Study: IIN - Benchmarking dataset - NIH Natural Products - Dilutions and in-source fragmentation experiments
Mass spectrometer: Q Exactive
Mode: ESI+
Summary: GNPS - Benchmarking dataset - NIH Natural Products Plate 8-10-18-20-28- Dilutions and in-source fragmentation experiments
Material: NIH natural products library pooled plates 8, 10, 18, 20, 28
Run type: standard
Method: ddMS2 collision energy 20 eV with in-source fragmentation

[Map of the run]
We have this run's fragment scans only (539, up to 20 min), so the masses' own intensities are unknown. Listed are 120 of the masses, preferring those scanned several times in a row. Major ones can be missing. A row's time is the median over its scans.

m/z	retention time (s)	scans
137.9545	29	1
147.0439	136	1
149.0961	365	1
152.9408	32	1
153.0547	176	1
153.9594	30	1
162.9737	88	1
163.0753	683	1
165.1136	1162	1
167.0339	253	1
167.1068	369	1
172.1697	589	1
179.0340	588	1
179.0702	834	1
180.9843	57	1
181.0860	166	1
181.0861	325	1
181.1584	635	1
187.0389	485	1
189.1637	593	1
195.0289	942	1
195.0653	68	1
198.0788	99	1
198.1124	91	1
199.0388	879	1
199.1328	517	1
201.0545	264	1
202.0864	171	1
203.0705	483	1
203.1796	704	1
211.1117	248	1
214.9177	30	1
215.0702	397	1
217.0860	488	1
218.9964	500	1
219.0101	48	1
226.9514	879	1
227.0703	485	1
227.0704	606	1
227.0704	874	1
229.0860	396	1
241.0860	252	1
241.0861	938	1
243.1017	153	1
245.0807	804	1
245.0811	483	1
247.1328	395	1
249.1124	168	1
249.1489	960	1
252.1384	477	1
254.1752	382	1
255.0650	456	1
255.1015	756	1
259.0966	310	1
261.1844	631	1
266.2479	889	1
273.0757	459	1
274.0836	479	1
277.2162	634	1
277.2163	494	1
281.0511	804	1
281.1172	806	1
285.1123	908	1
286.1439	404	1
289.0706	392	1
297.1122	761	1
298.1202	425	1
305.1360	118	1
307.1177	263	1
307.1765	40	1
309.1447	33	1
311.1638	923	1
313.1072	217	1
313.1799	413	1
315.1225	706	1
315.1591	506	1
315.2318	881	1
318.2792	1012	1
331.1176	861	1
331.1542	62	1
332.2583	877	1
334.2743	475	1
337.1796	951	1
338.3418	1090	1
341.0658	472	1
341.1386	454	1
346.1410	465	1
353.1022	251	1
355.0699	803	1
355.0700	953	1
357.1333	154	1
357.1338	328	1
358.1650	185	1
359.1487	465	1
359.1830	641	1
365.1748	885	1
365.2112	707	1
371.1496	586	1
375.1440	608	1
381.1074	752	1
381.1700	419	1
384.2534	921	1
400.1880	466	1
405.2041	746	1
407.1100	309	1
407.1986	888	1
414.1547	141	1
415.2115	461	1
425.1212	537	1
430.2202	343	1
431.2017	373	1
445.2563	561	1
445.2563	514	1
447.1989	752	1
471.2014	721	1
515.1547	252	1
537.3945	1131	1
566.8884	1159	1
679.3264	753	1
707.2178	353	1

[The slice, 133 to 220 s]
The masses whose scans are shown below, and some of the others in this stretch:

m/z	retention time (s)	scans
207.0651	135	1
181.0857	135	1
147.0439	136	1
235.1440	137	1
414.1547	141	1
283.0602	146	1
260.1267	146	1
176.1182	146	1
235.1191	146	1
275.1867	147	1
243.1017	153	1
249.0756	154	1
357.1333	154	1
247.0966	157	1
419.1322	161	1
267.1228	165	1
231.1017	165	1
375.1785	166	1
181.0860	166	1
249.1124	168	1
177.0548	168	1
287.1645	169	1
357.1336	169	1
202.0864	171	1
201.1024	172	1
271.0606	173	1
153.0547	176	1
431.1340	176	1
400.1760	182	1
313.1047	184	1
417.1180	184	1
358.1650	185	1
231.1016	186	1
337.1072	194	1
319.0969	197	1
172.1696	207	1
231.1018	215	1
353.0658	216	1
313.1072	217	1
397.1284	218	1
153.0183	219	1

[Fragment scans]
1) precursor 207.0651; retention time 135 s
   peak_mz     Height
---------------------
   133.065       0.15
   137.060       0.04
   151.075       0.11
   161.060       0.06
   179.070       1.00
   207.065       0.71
Ion formula C11H11O4+; adduct and structure open. Confidence 1.00.
Peaks: 133.065 = C9H9O+ loss of C2H2O3; 151.075 = C9H11O2+ loss of C2O2; 161.060 = C10H9O2+ loss of CH2O2; 179.070 = C10H11O3+ loss of CO; 207.065 = C11H11O4+ (precursor)

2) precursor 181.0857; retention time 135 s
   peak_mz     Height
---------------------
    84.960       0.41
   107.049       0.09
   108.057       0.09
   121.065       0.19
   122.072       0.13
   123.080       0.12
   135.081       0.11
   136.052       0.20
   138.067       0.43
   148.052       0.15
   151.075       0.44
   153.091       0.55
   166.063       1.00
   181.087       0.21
Ion formula C10H13O3+; adduct and structure open. Confidence 0.97.
Peaks: 107.049 = C7H7O+ loss of C3H6O2; 121.065 = C8H9O+ loss of C2H4O2; 122.072 = C8H10O+•; 123.080 = C8H11O+ loss of C2H2O2; 135.081 = C9H11O+ loss of CH2O2; 136.052 = C8H8O2+•; 138.067 = C8H10O2+•; 148.052 = C9H8O2+•; 151.075 = C9H11O2+ loss of CH2O; 153.091 = C9H13O2+ loss of CO; 166.063 = C9H10O3+•; 181.087 = C10H13O3+ (precursor)

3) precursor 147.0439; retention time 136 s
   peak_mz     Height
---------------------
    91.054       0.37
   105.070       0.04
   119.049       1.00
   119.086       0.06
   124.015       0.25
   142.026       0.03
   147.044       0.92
Ion formula C9H7O2+; adduct and structure open. May be an in-source fragment. Confidence 1.00.
Peaks: 91.054 = C7H7+ loss of C2O2; 119.049 = C8H7O+ loss of CO; 147.044 = C9H7O2+ (precursor)

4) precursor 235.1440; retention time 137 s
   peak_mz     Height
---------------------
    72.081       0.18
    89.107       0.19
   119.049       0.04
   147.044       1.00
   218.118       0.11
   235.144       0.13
[M+H]+ of C13H18N2O2, probably Coumaroyl putrescin, NCCCCNC(=O)C=Cc1ccc(O)cc1. Confidence 0.90. Likely class: Cinnamic acids and derivatives.
Peaks: 72.081 = C4H10N+; 89.107 = C4H13N2+; 147.044 = C9H7O2+ coumaroyl acylium; 218.118 = C13H16NO2+ loss of NH3; 235.144 = C13H19N2O2+ (precursor)
Ranked candidates for C13H18N2O2 [M+H]+: Coumaroyl putrescin, NCCCCNC(=O)C=Cc1ccc(O)cc1, p=90%; something else, p=10%

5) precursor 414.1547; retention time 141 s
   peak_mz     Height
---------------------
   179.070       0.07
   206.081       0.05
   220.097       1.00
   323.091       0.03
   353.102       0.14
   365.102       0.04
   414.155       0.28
C22H23NO7, seen as [M+H]+. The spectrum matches Noscapine, COc1ccc2c(c1OC)C(=O)OC2C1c2c(cc3c(c2OC)OCO3)CCN1C (MSI level 2).
Peaks: 179.070 = C10H11O3+; 206.081 = C11H12NO3+; 220.097 = C12H14NO3+; 323.091 = C19H15O5+ loss of C3H9NO2; 353.102 = C20H17O6+ loss of C2H7NO; 365.102 = C21H17O6+; 414.155 = C22H24NO7+ (precursor)

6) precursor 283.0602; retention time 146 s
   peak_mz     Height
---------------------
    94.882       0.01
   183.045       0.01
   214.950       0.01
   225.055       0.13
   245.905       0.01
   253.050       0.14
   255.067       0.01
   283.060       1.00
Ion formula C16H11O5+; adduct and structure open. Confidence 1.00.
Peaks: 225.055 = C14H9O3+ loss of C2H2O2; 253.050 = C15H9O4+ loss of CH2O; 283.060 = C16H11O5+ (precursor)
Ranked candidates for C16H10O5 [M+H]+: Pseudobaptigenin, O=c1c(-c2ccc3c(c2)OCO3)coc2cc(O)ccc12, p=11%; Dehydromaackiain, Oc1ccc2c(c1)OCc1c-2oc2cc3c(cc12)OCO3, p=7%; something else, p=82%

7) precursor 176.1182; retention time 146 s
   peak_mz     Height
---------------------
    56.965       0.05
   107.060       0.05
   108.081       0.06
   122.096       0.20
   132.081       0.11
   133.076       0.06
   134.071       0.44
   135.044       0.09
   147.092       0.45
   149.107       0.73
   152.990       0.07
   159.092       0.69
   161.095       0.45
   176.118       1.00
Ion formula C10H14N3+; adduct and structure open. Confidence 1.00.
Peaks: 107.060 = C6H7N2+ loss of C4H7N; 108.081 = C7H10N+ loss of C3H4N2; 122.096 = C8H12N+ loss of C2H2N2; 132.081 = C9H10N+ loss of CH4N2; 133.076 = C8H9N2+ loss of C2H5N; 134.071 = C7H8N3+ loss of C3H6; 147.092 = C9H11N2+ loss of CH3N; 149.107 = C9H13N2+ loss of HCN; 159.092 = C10H11N2+ loss of NH3; 161.095 = C9H11N3+•; 176.118 = C10H14N3+ (precursor)

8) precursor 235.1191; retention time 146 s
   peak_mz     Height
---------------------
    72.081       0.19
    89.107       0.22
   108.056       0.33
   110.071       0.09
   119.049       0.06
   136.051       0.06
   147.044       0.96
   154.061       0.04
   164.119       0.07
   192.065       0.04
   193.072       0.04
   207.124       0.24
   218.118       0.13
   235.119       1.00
Ion formula C11H15N4O2+; adduct and structure open. Confidence 0.99. Likely class: Carboxylic acids and derivatives.
Peaks: 72.081 = C4H10N+; 108.056 = C5H6N3+; 110.071 = C5H8N3+; 119.049 = C8H7O+; 136.051 = C6H6N3O+ loss of C5H9NO; 147.044 = C9H7O2+ loss of C2H8N4; 154.061 = C6H8N3O2+ loss of C5H7N; 164.119 = C9H14N3+ loss of C2HNO2; 193.072 = C8H9N4O2+ loss of C3H6; 207.124 = C10H15N4O+ loss of CO; 235.119 = C11H15N4O2+ (precursor)

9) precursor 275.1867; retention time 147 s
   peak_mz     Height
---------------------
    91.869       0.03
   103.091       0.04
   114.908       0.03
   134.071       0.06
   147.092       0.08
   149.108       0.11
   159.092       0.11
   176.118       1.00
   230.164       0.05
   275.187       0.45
C15H23N4O+; most likely C15H22N4O as [M+H]+. No structure assigned. Confidence 0.98. Likely class: Carboxylic acids and derivatives.
Peaks: 134.071 = C7H8N3+; 147.092 = C9H11N2+; 149.108 = C9H13N2+; 159.092 = C10H11N2+; 176.118 = C10H14N3+ loss of C5H9NO; 230.164 = C14H20N3+ loss of CH3NO; 275.187 = C15H23N4O+ (precursor)

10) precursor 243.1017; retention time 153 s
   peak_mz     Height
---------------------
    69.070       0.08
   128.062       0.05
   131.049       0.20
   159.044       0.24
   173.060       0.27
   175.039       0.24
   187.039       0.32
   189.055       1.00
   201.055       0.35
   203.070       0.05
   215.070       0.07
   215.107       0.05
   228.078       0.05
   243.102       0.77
Ion formula C15H15O3+; adduct and structure open. Confidence 1.00. Likely class: Coumarins and derivatives.
Peaks: 69.070 = C5H9+; 131.049 = C9H7O+; 159.044 = C10H7O2+ loss of C5H8O; 173.060 = C11H9O2+ loss of C4H6O; 175.039 = C10H7O3+ loss of C5H8; 187.039 = C11H7O3+ loss of C4H8; 189.055 = C11H9O3+ loss of C4H6; 201.055 = C12H9O3+ loss of C3H6; 203.070 = C12H11O3+ loss of C3H4; 215.070 = C13H11O3+ loss of C2H4; 215.107 = C14H15O2+ loss of CO; 243.102 = C15H15O3+ (precursor)

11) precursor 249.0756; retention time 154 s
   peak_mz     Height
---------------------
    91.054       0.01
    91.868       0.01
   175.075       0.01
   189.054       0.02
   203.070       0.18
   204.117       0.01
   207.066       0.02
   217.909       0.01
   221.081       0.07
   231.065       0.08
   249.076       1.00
C13H13O5+; most likely C13H12O5 as [M+H]+. No structure assigned. Confidence 0.74.
Peaks: 91.054 = C7H7+; 175.075 = C11H11O2+ loss of C2H2O3; 189.054 = C11H9O3+ loss of C2H4O2; 203.070 = C12H11O3+ loss of CH2O2; 207.066 = C11H11O4+ loss of C2H2O; 221.081 = C12H13O4+ loss of CO; 231.065 = C13H11O4+ loss of H2O; 249.076 = C13H13O5+ (precursor)

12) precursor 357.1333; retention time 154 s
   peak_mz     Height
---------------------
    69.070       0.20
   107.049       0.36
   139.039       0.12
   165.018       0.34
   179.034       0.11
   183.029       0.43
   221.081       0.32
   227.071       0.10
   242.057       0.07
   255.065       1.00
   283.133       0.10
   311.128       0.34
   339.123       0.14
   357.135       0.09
Ion formula C20H21O6+; adduct and structure open. Confidence 1.00.
Peaks: 69.070 = C5H9+; 107.049 = C7H7O+; 139.039 = C7H7O3+; 165.018 = C8H5O4+; 179.034 = C9H7O4+; 183.029 = C8H7O5+; 221.081 = C12H13O4+; 227.071 = C14H11O3+; 255.065 = C15H11O4+; 283.133 = C18H19O3+ loss of C2H2O3; 311.128 = C19H19O4+ loss of CH2O2; 339.123 = C20H19O5+ loss of H2O; 357.135 = C20H21O6+ (precursor)

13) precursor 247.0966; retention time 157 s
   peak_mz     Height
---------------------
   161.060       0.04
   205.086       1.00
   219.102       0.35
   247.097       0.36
Ion formula C14H15O4+; adduct and structure open. Confidence 0.98.
Peaks: 161.060 = C10H9O2+ loss of C4H6O2; 205.086 = C12H13O3+ loss of C2H2O; 219.102 = C13H15O3+ loss of CO; 247.097 = C14H15O4+ (precursor)

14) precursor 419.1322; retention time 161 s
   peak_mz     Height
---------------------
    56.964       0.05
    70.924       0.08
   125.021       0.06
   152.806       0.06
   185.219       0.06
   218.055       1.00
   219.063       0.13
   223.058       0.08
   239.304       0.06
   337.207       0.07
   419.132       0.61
Candidate ion formulas, none certain: C19H24NaO9+ 0.13.

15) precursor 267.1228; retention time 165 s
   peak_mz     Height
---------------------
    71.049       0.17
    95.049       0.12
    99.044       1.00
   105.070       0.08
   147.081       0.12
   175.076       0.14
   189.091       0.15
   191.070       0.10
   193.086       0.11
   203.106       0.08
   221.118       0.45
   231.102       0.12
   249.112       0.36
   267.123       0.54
Ion formula C14H19O5+; adduct and structure open. Confidence 0.99.
Peaks: 71.049 = C4H7O+; 95.049 = C6H7O+; 99.044 = C5H7O2+; 105.070 = C8H9+; 147.081 = C10H11O+; 175.076 = C11H11O2+ loss of C3H8O3; 189.091 = C12H13O2+ loss of C2H6O3; 191.070 = C11H11O3+ loss of C3H8O2; 193.086 = C11H13O3+ loss of C3H6O2; 203.106 = C13H15O2+ loss of CH2O2 + H2O; 221.118 = C13H17O3+ loss of CH2O2; 231.102 = C14H15O3+ loss of 2 H2O; 249.112 = C14H17O4+ loss of H2O; 267.123 = C14H19O5+ (precursor)

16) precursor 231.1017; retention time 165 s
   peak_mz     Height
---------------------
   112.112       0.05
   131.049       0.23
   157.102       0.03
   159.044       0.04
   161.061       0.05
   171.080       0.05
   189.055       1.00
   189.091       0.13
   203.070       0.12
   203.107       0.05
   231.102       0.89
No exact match. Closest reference: Murrayone, C=C(C)C(=O)Cc1c(OC)ccc2ccc(=O)oc12 ([M+H]+ 259.0965), shifted by -27.9949 (-CO). (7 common, 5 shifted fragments) So [M+H]+ of C14H14O3. Treat the relationship as a lead only.
Peaks: 131.049 = C9H7O+; 157.102 = C12H13+ loss of C2H2O3; 159.044 = C10H7O2+ loss of C4H8O; 161.061 = C10H9O2+ loss of C4H6O; 171.080 = C12H11O+ loss of C2H4O2; 189.055 = C11H9O3+ loss of C3H6; 189.091 = C12H13O2+ loss of C2H2O; 203.070 = C12H11O3+ loss of C2H4; 203.107 = C13H15O2+ loss of CO; 231.102 = C14H15O3+ (precursor)

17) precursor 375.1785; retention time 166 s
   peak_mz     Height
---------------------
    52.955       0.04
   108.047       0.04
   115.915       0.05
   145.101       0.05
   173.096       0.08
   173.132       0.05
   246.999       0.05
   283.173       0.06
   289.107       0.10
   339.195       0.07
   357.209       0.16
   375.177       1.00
Low-mass fragments fit 173.132 C13H17+, 145.101 C11H13+.

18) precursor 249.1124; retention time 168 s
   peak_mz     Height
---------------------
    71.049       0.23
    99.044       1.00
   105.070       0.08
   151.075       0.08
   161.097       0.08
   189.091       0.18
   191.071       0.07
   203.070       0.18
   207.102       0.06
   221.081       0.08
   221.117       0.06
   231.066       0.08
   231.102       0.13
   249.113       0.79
Ion formula C14H17O4+; adduct and structure open. Confidence 1.00.
Peaks: 71.049 = C4H7O+; 99.044 = C5H7O2+; 105.070 = C8H9+; 151.075 = C9H11O2+ loss of C5H6O2; 161.097 = C11H13O+ loss of C3H4O3; 189.091 = C12H13O2+ loss of C2H4O2; 191.071 = C11H11O3+ loss of C3H6O; 203.070 = C12H11O3+ loss of C2H6O; 207.102 = C12H15O3+ loss of C2H2O; 221.081 = C12H13O4+ loss of C2H4; 221.117 = C13H17O3+ loss of CO; 231.102 = C14H15O3+ loss of H2O; 249.113 = C14H17O4+ (precursor)

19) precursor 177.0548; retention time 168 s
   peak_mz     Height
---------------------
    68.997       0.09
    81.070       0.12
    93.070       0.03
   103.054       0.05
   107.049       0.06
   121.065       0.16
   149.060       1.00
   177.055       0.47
Ion formula C10H9O3+; adduct and structure open. Confidence 1.00.
Peaks: 68.997 = C3HO2+; 103.054 = C8H7+ loss of C2H2O3; 107.049 = C7H7O+ loss of C3H2O2; 121.065 = C8H9O+ loss of C2O2; 149.060 = C9H9O2+ loss of CO; 177.055 = C10H9O3+ (precursor)

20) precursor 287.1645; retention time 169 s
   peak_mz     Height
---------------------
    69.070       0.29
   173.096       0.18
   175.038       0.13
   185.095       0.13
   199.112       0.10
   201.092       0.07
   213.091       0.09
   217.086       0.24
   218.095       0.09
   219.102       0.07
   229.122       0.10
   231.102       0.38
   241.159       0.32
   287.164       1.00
Ion formula C18H23O3+; adduct and structure open. Confidence 0.99.
Peaks: 69.070 = C5H9+; 173.096 = C12H13O+; 175.038 = C10H7O3+; 185.095 = C13H13O+; 199.112 = C14H15O+ loss of C4H8O2; 201.092 = C13H13O2+ loss of C5H10O; 213.091 = C14H13O2+ loss of C4H10O; 217.086 = C13H13O3+ loss of C5H10; 218.095 = C13H14O3+•; 219.102 = C13H15O3+ loss of C5H8; 229.122 = C15H17O2+ loss of C3H6O; 231.102 = C14H15O3+ loss of C4H8; 241.159 = C17H21O+ loss of CH2O2; 287.164 = C18H23O3+ (precursor)

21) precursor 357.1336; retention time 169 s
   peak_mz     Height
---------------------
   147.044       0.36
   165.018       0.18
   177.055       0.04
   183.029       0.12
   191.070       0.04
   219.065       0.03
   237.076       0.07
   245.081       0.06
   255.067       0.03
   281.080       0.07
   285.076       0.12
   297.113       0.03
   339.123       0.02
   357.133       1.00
C20H20O6, [M+H]+: CC(C)(O)C1Oc2cc3c(cc2C1O)C(=O)CC(c1ccc(O)cc1)O3 or an isomer (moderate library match).
Peaks: 147.044 = C9H7O2+; 165.018 = C8H5O4+; 177.055 = C10H9O3+; 183.029 = C8H7O5+; 191.070 = C11H11O3+; 219.065 = C12H11O4+; 237.076 = C12H13O5+; 245.081 = C14H13O4+; 281.080 = C17H13O4+ loss of C3H8O2; 285.076 = C16H13O5+ loss of C4H8O; 339.123 = C20H19O5+ loss of H2O; 357.133 = C20H21O6+ (precursor)

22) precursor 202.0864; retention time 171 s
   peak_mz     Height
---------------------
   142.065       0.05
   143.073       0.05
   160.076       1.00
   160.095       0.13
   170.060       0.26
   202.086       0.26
Ion formula C12H12NO2+; adduct and structure open. Confidence 1.00. Likely class: Indoles and derivatives.
Peaks: 142.065 = C10H8N+ loss of C2H4O2; 160.076 = C10H10NO+ loss of C2H2O; 170.060 = C11H8NO+ loss of CH4O; 202.086 = C12H12NO2+ (precursor)

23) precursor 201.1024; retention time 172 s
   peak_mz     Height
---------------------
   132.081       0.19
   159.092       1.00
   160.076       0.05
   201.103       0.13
Ion formula C12H13N2O+; adduct and structure open. Confidence 0.99.
Peaks: 132.081 = C9H10N+ loss of C3H3NO; 159.092 = C10H11N2+ loss of C2H2O; 160.076 = C10H10NO+ loss of C2H3N; 201.103 = C12H13N2O+ (precursor)

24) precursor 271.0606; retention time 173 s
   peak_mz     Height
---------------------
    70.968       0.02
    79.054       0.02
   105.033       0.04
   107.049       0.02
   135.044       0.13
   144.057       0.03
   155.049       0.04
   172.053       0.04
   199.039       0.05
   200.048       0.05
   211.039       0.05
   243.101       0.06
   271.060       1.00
Ion formula C15H11O5+; adduct and structure open. Confidence 0.99.
Peaks: 105.033 = C7H5O+; 107.049 = C7H7O+; 135.044 = C8H7O2+; 144.057 = C10H8O+•; 155.049 = C11H7O+; 172.053 = C11H8O2+•; 199.039 = C12H7O3+ loss of C3H4O2; 200.048 = C12H8O3+•; 211.039 = C13H7O3+ loss of C2H4O2; 271.060 = C15H11O5+ (precursor)

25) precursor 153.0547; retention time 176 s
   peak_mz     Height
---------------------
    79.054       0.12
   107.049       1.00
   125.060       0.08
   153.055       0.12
C8H9O3+; most likely C8H8O3 as [M+H]+. No structure assigned. Confidence 0.93.
Peaks: 79.054 = C6H7+ loss of C2H2O3; 107.049 = C7H7O+ loss of CH2O2; 125.060 = C7H9O2+ loss of CO; 153.055 = C8H9O3+ (precursor)

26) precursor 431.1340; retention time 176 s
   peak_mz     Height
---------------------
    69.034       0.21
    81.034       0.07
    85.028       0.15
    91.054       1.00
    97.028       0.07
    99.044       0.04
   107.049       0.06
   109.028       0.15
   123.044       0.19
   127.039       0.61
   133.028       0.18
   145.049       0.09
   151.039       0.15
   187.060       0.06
Ion formula C22H23O9+; adduct and structure open. Confidence 0.99.
Peaks: 69.034 = C4H5O+; 81.034 = C5H5O+; 85.028 = C4H5O2+; 91.054 = C7H7+; 97.028 = C5H5O2+; 99.044 = C5H7O2+; 107.049 = C7H7O+; 109.028 = C6H5O2+; 123.044 = C7H7O2+; 127.039 = C6H7O3+; 133.028 = C8H5O2+; 145.049 = C6H9O4+; 151.039 = C8H7O3+; 187.060 = C8H11O5+

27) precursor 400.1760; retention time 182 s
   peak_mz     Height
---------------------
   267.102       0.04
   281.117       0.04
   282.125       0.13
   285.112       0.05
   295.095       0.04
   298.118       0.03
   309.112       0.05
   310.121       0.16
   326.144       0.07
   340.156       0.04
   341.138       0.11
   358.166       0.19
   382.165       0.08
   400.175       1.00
Level 3: C22H25NO6 | [M+H]+ | Colchicine or isomer | COc1cc2c(c(OC)c1OC)-c1ccc(OC)c(=O)cc1C(NC(C)=O)CC2.
Peaks: 267.102 = C17H15O3+; 281.117 = C18H17O3+; 282.125 = C18H18O3+•; 285.112 = C17H17O4+; 309.112 = C19H17O4+ loss of C3H9NO2; 310.121 = C19H18O4+•; 341.138 = C20H21O5+ loss of C2H5NO; 358.166 = C20H24NO5+ loss of C2H2O; 382.165 = C22H24NO5+ loss of H2O; 400.175 = C22H26NO6+ (precursor)

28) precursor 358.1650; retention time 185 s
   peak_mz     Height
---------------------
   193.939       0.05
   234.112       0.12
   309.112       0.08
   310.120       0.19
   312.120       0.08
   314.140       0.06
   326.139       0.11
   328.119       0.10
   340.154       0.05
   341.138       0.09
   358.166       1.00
Ion formula C20H24NO5+; adduct and structure open. Confidence 1.00. Likely class: Tropones.
Peaks: 234.112 = C13H16NO3+; 309.112 = C19H17O4+; 310.120 = C19H18O4+•; 326.139 = C19H20NO4+ loss of CH4O; 340.154 = C20H22NO4+ loss of H2O; 341.138 = C20H21O5+ loss of NH3; 358.166 = C20H24NO5+ (precursor)

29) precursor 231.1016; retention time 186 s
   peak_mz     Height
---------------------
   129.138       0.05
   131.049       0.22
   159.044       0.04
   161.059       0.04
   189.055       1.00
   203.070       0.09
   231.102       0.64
Ion formula C14H15O3+; adduct and structure open. Confidence 1.00. Likely class: Coumarins and derivatives.
Peaks: 131.049 = C9H7O+; 159.044 = C10H7O2+ loss of C4H8O; 189.055 = C11H9O3+ loss of C3H6; 203.070 = C12H11O3+ loss of C2H4; 231.102 = C14H15O3+ (precursor)

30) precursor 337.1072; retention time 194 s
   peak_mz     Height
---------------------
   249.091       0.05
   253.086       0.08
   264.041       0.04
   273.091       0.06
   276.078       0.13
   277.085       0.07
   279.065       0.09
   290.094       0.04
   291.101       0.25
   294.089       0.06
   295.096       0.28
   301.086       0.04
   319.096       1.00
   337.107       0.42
Putatively 3-hydroxy-8-methoxy-3-methyl-2,4-dihydrobenzo[a]anthracene-1,7,12-trione (C20H16O5, [M+H]+): COc1cccc2c1C(=O)c1ccc3c(c1C2=O)C(=O)CC(C)(O)C3 A positional isomer or stereoisomer could give the same spectrum.
Peaks: 249.091 = C17H13O2+ loss of C3H4O3; 253.086 = C16H13O3+ loss of C4H4O2; 273.091 = C19H13O2+ loss of CH2O2 + H2O; 276.078 = C18H12O3+•; 279.065 = C17H11O4+ loss of C3H6O; 291.101 = C19H15O3+ loss of CH2O2; 295.096 = C18H15O4+ loss of C2H2O; 301.086 = C20H13O3+ loss of 2 H2O; 319.096 = C20H15O4+ loss of H2O; 337.107 = C20H17O5+ (precursor)

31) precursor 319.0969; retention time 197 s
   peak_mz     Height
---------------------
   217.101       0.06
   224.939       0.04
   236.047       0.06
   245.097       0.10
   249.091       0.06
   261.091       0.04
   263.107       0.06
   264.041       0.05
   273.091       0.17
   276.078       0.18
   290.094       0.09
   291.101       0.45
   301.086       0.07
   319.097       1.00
Comes out with scan 30, and together they fit one molecule, C20H16O5, as [M+H]+ there and [M+H-H2O]+ here. So this ion is probably C20H15O4+.
Peaks: 217.101 = C17H13+; 236.047 = C15H8O3+•; 249.091 = C17H13O2+ loss of C3H2O2; 261.091 = C18H13O2+ loss of C2H2O2; 263.107 = C18H15O2+ loss of C2O2; 273.091 = C19H13O2+ loss of CH2O2; 276.078 = C18H12O3+•; 290.094 = C19H14O3+•; 291.101 = C19H15O3+ loss of CO; 301.086 = C20H13O3+ loss of H2O; 319.097 = C20H15O4+ (precursor)

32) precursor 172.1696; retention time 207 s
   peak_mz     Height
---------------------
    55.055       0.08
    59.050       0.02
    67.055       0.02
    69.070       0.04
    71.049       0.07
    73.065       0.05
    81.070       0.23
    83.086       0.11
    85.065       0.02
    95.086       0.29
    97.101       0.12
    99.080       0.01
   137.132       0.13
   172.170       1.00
Ion formula C10H22NO+; adduct and structure open. Confidence 1.00.
Peaks: 55.055 = C4H7+; 59.050 = C3H7O+; 67.055 = C5H7+; 69.070 = C5H9+; 71.049 = C4H7O+; 73.065 = C4H9O+ loss of C6H13N; 81.070 = C6H9+; 83.086 = C6H11+ loss of C4H11NO; 85.065 = C5H9O+ loss of C5H13N; 95.086 = C7H11+; 97.101 = C7H13+ loss of C3H9NO; 137.132 = C10H17+ loss of H2O + NH3; 172.170 = C10H22NO+ (precursor)

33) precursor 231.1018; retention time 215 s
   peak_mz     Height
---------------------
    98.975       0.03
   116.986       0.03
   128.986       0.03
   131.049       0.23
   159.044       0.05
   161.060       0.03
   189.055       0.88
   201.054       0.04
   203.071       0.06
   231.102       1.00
Ion formula C14H15O3+; adduct and structure open. Confidence 1.00. Likely class: Coumarins and derivatives.
Peaks: 131.049 = C9H7O+; 159.044 = C10H7O2+ loss of C4H8O; 189.055 = C11H9O3+ loss of C3H6; 201.054 = C12H9O3+ loss of C2H6; 203.071 = C12H11O3+ loss of C2H4; 231.102 = C14H15O3+ (precursor)
Ranked candidates for C14H14O3 [M+H]+: C=C(C)Cc1c(OC)ccc2ccc(=O)oc12 (in silico), p=10%; CC=CCc1c(OC)ccc2ccc(=O)oc12 (in silico), p=5%; something else, p=85%

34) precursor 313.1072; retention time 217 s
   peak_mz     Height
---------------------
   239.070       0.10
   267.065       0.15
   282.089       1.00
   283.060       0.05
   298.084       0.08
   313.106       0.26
Ion formula C18H17O5+; adduct and structure open. Confidence 0.99.
Peaks: 239.070 = C15H11O3+ loss of C3H6O2; 267.065 = C16H11O4+ loss of C2H6O; 282.089 = C17H14O4+•; 283.060 = C16H11O5+ loss of C2H6; 313.106 = C18H17O5+ (precursor)

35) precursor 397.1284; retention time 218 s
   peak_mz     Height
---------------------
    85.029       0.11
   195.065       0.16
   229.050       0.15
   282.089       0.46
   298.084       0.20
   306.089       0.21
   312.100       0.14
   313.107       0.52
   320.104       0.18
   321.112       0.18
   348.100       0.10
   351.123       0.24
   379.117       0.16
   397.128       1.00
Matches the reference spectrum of Podophyllotoxin. Formula C22H22O8, ion [M+H-H2O]+, structure COc1cc(C2c3cc4c(cc3C(O)C3COC(=O)C23)OCO4)cc(OC)c1OC. Compound class: Lignans, neolignans and related compounds / Lignan lactones.
Peaks: 85.029 = C4H5O2+; 195.065 = C10H11O4+; 229.050 = C13H9O4+; 282.089 = C17H14O4+•; 298.084 = C17H14O5+•; 306.089 = C19H14O4+•; 312.100 = C18H16O5+•; 313.107 = C18H17O5+ loss of C4H4O2; 320.104 = C20H16O4+•; 321.112 = C20H17O4+ loss of C2H4O3; 348.100 = C21H16O5+•; 351.123 = C21H19O5+ loss of CH2O2; 379.117 = C22H19O6+ loss of H2O; 397.128 = C22H21O7+ (precursor)

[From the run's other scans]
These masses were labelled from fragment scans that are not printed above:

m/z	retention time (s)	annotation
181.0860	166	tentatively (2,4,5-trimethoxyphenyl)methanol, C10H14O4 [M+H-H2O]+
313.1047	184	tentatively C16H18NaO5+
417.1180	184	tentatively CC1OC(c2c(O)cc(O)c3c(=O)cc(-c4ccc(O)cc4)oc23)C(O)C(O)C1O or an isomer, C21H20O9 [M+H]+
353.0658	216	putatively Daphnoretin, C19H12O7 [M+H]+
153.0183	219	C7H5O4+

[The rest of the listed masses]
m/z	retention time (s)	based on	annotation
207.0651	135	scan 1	C11H11O4+
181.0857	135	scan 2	C10H13O3+
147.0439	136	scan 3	C9H7O2+
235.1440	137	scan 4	likely Coumaroyl putrescin, C13H18N2O2 [M+H]+
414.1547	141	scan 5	putatively Noscapine, C22H23NO7 [M+H]+
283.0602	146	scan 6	C16H11O5+
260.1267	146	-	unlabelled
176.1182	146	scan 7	C10H14N3+
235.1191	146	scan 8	C11H15N4O2+
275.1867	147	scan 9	probably C15H22N4O [M+H]+
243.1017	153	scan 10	C15H15O3+
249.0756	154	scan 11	probably C13H12O5 [M+H]+
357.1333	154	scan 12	C20H21O6+
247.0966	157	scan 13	C14H15O4+
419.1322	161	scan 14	unlabelled
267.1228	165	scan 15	C14H19O5+
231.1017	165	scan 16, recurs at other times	probably C14H14O3 [M+H]+ (perhaps background, or a peak's tail)
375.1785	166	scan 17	unlabelled
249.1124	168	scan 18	C14H17O4+
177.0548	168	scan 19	C10H9O3+
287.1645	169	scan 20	C18H23O3+
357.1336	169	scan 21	tentatively CC(C)(O)C1Oc2cc3c(cc2C1O)C(=O)CC(c1ccc(O)cc1)O3 or an isomer, C20H20O6 [M+H]+
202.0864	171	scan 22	C12H12NO2+
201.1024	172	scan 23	C12H13N2O+
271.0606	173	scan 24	C15H11O5+
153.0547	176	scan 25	probably C8H8O3 [M+H]+
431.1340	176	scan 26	C22H23O9+
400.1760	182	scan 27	tentatively Colchicine or an isomer, C22H25NO6 [M+H]+
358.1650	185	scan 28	C20H24NO5+
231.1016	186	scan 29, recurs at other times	C14H15O3+ (perhaps background, or a peak's tail)
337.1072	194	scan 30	putatively 3-hydroxy-8-methoxy-3-methyl-2,4-dihydrobenzo[a]anthracene-1,7,12-trione, C20H16O5 [M+H]+
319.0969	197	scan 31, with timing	probably [M+H-H2O]+ of the molecule that gives 337.1072 (C20H16O5)
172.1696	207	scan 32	C10H22NO+
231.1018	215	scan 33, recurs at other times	C14H15O3+ (perhaps background, or a peak's tail)
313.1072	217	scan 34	C18H17O5+
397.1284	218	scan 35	putatively Podophyllotoxin, C22H22O8 [M+H-H2O]+

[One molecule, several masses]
- At 194 s, 2 masses probably come from one molecule, putatively 3-hydroxy-8-methoxy-3-methyl-2,4-dihydrobenzo[a]anthracene-1,7,12-trione (C20H16O5): 337.1072 [M+H]+ and 319.0969 [M+H-H2O]+.